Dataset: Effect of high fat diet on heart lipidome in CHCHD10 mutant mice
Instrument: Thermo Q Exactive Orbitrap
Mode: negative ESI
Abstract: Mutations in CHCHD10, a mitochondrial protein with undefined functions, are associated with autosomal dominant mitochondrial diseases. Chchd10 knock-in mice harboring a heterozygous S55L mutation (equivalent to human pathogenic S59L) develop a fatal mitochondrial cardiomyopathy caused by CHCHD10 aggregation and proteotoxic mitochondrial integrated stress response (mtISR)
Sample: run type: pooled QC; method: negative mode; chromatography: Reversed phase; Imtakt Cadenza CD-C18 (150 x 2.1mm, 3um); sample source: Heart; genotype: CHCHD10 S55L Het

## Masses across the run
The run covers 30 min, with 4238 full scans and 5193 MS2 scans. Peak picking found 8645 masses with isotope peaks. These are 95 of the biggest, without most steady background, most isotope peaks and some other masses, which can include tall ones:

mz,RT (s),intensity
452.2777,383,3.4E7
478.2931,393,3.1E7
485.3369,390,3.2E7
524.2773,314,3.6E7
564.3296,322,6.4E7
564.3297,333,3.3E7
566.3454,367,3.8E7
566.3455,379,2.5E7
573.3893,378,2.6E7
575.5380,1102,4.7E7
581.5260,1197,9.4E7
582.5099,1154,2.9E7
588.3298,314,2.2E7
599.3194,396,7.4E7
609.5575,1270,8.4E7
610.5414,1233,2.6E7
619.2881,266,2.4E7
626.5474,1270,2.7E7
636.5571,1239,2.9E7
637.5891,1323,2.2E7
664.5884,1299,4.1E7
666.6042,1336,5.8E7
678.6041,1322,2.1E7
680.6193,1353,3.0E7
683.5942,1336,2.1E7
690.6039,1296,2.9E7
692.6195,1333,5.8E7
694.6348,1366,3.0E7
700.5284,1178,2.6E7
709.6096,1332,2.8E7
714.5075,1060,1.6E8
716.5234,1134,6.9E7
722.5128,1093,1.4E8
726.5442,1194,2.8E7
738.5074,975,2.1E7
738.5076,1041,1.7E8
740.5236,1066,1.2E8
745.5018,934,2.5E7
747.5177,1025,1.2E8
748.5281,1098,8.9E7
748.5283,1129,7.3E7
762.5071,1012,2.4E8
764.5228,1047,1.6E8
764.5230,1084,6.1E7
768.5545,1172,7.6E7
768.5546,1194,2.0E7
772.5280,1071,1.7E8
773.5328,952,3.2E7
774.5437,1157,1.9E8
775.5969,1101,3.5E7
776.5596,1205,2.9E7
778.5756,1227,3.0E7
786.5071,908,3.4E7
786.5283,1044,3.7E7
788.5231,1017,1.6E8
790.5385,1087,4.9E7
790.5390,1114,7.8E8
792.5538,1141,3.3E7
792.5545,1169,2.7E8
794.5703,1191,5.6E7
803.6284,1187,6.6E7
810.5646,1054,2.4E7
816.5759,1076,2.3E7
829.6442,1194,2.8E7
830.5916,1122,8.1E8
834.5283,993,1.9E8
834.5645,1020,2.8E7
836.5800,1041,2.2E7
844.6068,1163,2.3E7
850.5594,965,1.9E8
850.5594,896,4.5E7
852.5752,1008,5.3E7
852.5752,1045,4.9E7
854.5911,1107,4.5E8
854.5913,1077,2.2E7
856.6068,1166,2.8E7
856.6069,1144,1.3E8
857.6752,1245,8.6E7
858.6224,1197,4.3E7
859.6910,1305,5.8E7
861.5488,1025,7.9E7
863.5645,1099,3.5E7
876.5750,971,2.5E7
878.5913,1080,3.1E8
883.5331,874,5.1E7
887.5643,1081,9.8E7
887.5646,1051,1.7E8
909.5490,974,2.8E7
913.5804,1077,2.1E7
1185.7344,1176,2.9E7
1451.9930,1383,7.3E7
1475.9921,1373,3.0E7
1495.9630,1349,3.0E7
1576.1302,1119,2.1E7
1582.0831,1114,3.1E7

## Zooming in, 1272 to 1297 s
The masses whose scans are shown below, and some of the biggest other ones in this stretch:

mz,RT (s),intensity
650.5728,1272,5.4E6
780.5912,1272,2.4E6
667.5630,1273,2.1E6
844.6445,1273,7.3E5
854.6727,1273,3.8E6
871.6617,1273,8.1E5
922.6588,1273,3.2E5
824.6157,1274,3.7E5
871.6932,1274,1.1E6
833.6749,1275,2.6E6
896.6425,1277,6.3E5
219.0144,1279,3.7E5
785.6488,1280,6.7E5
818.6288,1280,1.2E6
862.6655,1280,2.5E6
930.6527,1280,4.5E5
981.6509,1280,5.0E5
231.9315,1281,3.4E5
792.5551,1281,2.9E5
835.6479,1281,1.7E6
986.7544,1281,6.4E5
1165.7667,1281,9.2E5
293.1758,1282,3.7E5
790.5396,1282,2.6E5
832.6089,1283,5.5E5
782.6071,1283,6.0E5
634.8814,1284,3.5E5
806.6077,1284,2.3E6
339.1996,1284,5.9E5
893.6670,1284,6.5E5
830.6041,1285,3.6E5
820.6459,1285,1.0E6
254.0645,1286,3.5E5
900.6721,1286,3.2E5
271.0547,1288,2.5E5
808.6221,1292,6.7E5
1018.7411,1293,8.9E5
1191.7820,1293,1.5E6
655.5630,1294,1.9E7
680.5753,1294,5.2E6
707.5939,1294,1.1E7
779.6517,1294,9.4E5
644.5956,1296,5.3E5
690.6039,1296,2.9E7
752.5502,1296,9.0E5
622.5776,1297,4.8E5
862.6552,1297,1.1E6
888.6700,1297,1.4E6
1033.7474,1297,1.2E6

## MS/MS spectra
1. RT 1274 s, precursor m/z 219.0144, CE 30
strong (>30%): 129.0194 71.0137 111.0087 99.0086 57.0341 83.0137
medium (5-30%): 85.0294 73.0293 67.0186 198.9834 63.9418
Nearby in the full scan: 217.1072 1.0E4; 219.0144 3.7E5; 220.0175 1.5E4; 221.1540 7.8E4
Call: Ion formula C7H7O8-; adduct and structure open.
Peak assignments: 57.0341 C3H5O-; 67.0186 C4H3O-; 71.0137 C3H3O2-; 73.0293 C3H5O2-; 83.0137 C4H3O2-; 85.0294 C4H5O2-; 99.0086 C4H3O3-; 111.0087 C5H3O3-; 129.0194 C5H5O4-

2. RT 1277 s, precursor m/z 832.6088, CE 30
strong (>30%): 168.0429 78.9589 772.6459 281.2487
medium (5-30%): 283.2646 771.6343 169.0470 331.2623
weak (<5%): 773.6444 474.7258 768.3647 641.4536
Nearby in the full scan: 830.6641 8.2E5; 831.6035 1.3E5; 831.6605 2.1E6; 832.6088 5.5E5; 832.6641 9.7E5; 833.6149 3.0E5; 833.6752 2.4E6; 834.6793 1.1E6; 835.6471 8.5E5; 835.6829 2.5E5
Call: Tentatively the lipid PC 36:1 (C44H86NO8P, [M+HCOO]-). The spectrum may be mixed.
Peak assignments: 78.9589 O3P-; 168.0429 C4H11NO4P-; 281.2487 C18H33O2-; 283.2646 C18H35O2-

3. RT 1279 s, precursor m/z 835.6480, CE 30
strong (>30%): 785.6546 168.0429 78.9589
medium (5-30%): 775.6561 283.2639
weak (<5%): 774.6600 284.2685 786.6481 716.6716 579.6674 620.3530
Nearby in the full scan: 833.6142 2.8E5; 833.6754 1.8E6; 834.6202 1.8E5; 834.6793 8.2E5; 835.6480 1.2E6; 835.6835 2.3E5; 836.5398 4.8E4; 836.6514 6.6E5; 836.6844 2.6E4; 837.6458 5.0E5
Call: Best ion formula, uncertain: C46H93ClN2O6P-.
Peak assignments: 283.2639 C18H35O2-

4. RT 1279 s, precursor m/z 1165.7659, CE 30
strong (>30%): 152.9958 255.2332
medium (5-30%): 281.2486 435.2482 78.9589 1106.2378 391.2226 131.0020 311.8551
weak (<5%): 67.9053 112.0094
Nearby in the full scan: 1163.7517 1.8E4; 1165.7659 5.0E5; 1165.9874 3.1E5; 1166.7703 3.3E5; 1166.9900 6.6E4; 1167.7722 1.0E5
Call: Ion C61H115O16P2-, likely [M-H]- of C61H116O16P2; structure open.
Candidates for C61H116O16P2 [M-H]-, with the chance of each: CCCCCCCCC=CCCCCCCCC(=O)OCC(O)COP(=O)(O)OCC(O)COP(=O)(O)OCC(COC(=O)CCCCCCCCCCCCCCC)OC(=O)CCCCCCCC=CCCCCCCCC 8%; CCCCCCCCC=CCCCCCCCC(=O)OCC(O)COP(=O)(O)OCC(O)COP(=O)(O)OCC(COC(=O)CCCCCCCC=CCCCCCCCC)OC(=O)CCCCCCCCCCCCCCC 5%; not listed 87%
Peak assignments: 78.9589 O3P-; 152.9958 C3H6O5P-; 255.2332 C16H31O2-; 281.2486 C18H33O2-

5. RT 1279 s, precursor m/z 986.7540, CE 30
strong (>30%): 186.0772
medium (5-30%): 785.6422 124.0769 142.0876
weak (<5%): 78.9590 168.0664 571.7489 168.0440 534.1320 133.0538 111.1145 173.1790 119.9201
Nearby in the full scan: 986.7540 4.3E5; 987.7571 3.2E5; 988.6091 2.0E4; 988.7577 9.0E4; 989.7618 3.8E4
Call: No formula scored well. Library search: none.

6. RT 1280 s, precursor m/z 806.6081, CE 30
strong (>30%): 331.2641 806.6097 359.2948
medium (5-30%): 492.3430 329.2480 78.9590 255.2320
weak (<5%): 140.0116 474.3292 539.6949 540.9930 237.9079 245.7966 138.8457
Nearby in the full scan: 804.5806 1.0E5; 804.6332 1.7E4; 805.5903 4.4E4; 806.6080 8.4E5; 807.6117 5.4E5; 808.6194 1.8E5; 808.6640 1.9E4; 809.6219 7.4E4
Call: Tentatively the lipid PE O-42:5 (C47H86NO7P, [M-H]-).
Peak assignments: 78.9590 O3P-; 140.0116 C2H7NO4P-; 255.2320 C16H31O2-; 329.2480 C22H33O2-; 331.2641 C22H35O2-; 359.2948 C24H39O2-; 806.6097 C47H85NO7P- (precursor)

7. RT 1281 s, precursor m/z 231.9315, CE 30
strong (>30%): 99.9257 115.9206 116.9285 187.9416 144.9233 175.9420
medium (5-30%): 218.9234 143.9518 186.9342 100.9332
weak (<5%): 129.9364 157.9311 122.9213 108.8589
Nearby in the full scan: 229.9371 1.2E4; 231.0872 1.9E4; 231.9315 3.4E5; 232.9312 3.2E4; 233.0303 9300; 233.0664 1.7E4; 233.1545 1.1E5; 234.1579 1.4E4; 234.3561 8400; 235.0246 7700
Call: Likely inorganic or metal-containing ion.

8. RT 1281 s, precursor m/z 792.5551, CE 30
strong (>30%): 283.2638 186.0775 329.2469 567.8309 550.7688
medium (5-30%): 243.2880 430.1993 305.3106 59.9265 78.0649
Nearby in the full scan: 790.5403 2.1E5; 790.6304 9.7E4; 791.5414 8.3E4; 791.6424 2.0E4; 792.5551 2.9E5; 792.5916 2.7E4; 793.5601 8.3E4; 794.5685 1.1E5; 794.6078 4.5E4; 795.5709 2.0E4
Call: Likely the lipid PE 40:5 (C45H80NO8P, [M-H]-).

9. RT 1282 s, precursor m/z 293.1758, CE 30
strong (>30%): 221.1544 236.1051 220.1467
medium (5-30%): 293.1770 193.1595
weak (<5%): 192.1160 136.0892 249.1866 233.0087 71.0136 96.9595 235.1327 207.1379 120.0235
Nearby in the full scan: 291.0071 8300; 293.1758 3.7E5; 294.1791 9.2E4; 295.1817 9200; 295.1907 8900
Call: [M-H]- of C17H26O4; probably CC(C)(C)C1=CC(O)(CCC(=O)O)C=C(C(C)(C)C)C1=O or a near isomer.
Candidates for C17H26O4 [M-H]-, with the chance of each: CC(C)(C)C1=CC(O)(CCC(=O)O)C=C(C(C)(C)C)C1=O 46%; not listed 54%
Peak assignments: 193.1595 C13H21O-; 220.1467 C14H20O2-•; 221.1544 C14H21O2-; 236.1051 C13H16O4-•; 293.1770 C17H25O4- (precursor)

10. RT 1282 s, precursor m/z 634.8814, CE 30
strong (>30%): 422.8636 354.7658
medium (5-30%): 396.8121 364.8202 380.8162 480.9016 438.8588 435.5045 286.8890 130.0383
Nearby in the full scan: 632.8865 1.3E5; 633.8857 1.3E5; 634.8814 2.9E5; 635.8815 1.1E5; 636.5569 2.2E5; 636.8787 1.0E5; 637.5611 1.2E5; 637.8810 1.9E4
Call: Likely inorganic or metal-containing ion.

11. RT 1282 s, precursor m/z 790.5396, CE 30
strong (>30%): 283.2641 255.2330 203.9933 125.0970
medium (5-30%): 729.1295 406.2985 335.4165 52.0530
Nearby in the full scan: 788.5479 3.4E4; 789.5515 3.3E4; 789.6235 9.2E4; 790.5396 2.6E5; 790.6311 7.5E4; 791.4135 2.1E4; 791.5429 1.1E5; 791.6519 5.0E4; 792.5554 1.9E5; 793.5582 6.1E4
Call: Tentatively the lipid PE 40:6 (C45H78NO8P, [M-H]-).
Peak assignments: 125.0970 C8H13O-; 255.2330 C16H31O2-; 283.2641 C18H35O2-

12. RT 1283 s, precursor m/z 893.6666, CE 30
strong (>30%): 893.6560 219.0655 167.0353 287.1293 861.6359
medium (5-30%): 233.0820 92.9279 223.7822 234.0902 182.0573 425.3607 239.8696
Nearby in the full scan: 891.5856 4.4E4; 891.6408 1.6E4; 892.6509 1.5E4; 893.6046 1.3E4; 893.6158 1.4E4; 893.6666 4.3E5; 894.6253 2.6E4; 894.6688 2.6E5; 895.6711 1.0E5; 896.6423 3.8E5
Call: Best ion formula, uncertain: C59H89O6-.
Peak assignments: 167.0353 C8H7O4-; 219.0655 C12H11O4-; 233.0820 C13H13O4-; 234.0902 C13H14O4-•; 287.1293 C17H19O4-; 893.6560 C59H89O6- (precursor)

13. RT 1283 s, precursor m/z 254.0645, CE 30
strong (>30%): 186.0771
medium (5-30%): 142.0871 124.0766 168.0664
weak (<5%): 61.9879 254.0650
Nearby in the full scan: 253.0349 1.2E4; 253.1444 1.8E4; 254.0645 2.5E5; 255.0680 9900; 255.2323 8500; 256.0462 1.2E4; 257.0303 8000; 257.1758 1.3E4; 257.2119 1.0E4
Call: No formula scored well. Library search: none.

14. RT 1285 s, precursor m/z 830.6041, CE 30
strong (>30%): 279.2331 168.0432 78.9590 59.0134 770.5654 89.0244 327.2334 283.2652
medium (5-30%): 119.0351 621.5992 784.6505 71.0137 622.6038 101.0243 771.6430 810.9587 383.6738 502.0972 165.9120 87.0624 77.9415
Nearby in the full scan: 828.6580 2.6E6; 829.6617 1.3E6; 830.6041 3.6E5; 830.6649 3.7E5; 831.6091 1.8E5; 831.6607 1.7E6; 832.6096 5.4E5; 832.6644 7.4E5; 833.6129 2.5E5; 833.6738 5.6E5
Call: Ion C49H85NO7P-, likely [M-H]- of C49H86NO7P; structure open. This scan alone may not settle the call. The spectrum may be mixed.
Peak assignments: 59.0134 C2H3O2-; 71.0137 C3H3O2-; 78.9590 O3P-; 89.0244 C3H5O3-; 101.0243 C4H5O3-; 119.0351 C4H7O4-; 168.0432 C4H11NO4P-; 279.2331 C18H31O2-; 327.2334 C22H31O2-; 621.5992 C44H77O-

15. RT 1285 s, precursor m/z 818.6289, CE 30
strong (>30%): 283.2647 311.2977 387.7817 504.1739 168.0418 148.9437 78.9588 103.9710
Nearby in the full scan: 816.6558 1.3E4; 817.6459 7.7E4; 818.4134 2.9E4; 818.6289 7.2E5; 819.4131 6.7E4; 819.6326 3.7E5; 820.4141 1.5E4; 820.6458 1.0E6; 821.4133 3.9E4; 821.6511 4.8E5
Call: Best ion formula, uncertain: C45H89NO9P-. This scan alone may not settle the call.

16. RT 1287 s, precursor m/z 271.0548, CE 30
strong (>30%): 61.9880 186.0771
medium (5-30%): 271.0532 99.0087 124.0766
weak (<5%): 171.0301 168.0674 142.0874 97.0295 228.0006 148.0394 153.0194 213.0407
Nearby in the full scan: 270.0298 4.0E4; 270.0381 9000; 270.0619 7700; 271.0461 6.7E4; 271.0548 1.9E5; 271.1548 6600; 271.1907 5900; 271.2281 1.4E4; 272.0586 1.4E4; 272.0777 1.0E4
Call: No formula scored well. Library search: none.

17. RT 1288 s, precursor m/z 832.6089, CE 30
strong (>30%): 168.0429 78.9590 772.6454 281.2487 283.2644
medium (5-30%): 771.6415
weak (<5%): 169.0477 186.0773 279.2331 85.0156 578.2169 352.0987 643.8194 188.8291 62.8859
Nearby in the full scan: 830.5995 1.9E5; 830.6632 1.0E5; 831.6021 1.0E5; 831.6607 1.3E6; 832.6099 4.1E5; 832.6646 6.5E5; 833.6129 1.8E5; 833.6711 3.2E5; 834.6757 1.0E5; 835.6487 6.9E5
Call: Best ion formula, uncertain: C45H87NO10P-. The spectrum may be mixed.
Peak assignments: 78.9590 O3P-; 168.0429 C4H11NO4P-; 186.0773 C8H12NO4-; 281.2487 C18H33O2-; 283.2644 C18H35O2-

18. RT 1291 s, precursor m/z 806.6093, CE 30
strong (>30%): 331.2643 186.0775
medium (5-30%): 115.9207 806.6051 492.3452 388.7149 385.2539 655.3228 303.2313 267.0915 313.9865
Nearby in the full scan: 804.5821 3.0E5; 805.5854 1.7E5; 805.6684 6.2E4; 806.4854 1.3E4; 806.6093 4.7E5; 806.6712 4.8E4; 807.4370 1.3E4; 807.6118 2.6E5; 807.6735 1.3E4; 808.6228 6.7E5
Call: Ion C47H85NO7P-, likely [M-H]- of C47H86NO7P; structure open. This scan alone may not settle the call.
Peak assignments: 186.0775 C8H12NO4-; 331.2643 C22H35O2-; 385.2539 C28H33O-; 492.3452 C25H51NO6P-; 806.6051 C47H85NO7P- (precursor)

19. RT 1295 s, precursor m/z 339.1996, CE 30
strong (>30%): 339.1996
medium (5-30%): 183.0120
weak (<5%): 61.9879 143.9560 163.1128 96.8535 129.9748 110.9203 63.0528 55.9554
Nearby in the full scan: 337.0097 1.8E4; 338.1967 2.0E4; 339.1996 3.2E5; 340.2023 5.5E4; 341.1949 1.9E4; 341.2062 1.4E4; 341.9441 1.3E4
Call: Ranked ion formulas (unconfirmed): C19H31O3S- 0.25. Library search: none.

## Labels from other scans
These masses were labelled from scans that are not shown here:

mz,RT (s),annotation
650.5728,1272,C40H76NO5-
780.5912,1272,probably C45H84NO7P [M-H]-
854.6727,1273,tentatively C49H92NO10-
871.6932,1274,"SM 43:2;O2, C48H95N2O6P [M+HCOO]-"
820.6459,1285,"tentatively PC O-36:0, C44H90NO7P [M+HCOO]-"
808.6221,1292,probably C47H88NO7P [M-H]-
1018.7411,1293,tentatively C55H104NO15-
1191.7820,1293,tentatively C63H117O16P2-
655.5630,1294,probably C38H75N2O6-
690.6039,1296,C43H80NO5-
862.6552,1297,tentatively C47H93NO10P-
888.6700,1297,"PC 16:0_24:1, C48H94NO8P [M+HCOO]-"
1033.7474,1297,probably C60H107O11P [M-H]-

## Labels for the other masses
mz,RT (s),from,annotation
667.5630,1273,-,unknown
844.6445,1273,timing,probably [M+Cl]- of the molecule that gives 854.6727 (tentatively C48H91NO8)
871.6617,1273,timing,probably [M+NO3]- of the molecule that gives 854.6727 (tentatively C48H91NO8)
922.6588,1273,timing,probably [M+HCOO+HCOONa]- of the molecule that gives 854.6727 (tentatively C48H91NO8)
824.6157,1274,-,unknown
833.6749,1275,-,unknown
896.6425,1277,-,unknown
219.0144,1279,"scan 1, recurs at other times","C7H7O8- (perhaps background, or a peak's tail)"
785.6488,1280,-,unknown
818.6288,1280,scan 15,tentatively C45H89NO9P-
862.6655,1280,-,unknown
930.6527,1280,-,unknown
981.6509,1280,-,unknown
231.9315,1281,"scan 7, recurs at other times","probably an inorganic or metal-containing ion (perhaps background, or a peak's tail)"
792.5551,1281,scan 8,"likely PE 40:5, C45H80NO8P [M-H]-"
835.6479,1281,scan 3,tentatively C46H93ClN2O6P-
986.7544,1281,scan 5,unknown
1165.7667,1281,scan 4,probably C61H116O16P2 [M-H]-
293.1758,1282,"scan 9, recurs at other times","likely CC(C)(C)C1=CC(O)(CCC(=O)O)C=C(C(C)(C)C)C1=O or an isomer, C17H26O4 [M-H]-, usually a lab contaminant (perhaps background, or a peak's tail)"
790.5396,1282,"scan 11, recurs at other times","tentatively PE 40:6, C45H78NO8P [M-H]- (perhaps background, or a peak's tail)"
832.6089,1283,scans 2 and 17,"tentatively PC 36:1, C44H86NO8P [M+HCOO]- (the spectrum may be mixed)"
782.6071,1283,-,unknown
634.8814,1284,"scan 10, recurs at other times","probably an inorganic or metal-containing ion (perhaps background, or a peak's tail)"
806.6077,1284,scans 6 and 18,"tentatively PE O-42:5, C47H86NO7P [M-H]-"
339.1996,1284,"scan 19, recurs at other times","unknown (perhaps background, or a peak's tail)"
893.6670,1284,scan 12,tentatively C59H89O6-
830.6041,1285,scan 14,probably C49H86NO7P [M-H]- (the spectrum may be mixed)
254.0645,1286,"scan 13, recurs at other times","unknown (perhaps background, or a peak's tail)"
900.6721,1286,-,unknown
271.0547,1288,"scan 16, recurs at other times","unknown (perhaps background, or a peak's tail)"
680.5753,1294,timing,probably [M+Cl]- of the molecule that gives 690.6039 (C42H79NO3)
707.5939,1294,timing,probably [M+NO3]- of the molecule that gives 690.6039 (C42H79NO3)
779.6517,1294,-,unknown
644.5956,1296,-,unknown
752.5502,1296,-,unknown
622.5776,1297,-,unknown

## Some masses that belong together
- At 1273 s, 4 masses probably come from one molecule, C48H91NO8: 854.6727 [M+HCOO]-, 844.6445 [M+Cl]-, 871.6617 [M+NO3]- and 922.6588 [M+HCOO+HCOONa]-.
- At 1296 s, 3 masses probably come from one molecule, C42H79NO3: 690.6039 [M+HCOO]-, 680.5753 [M+Cl]- and 707.5939 [M+NO3]-.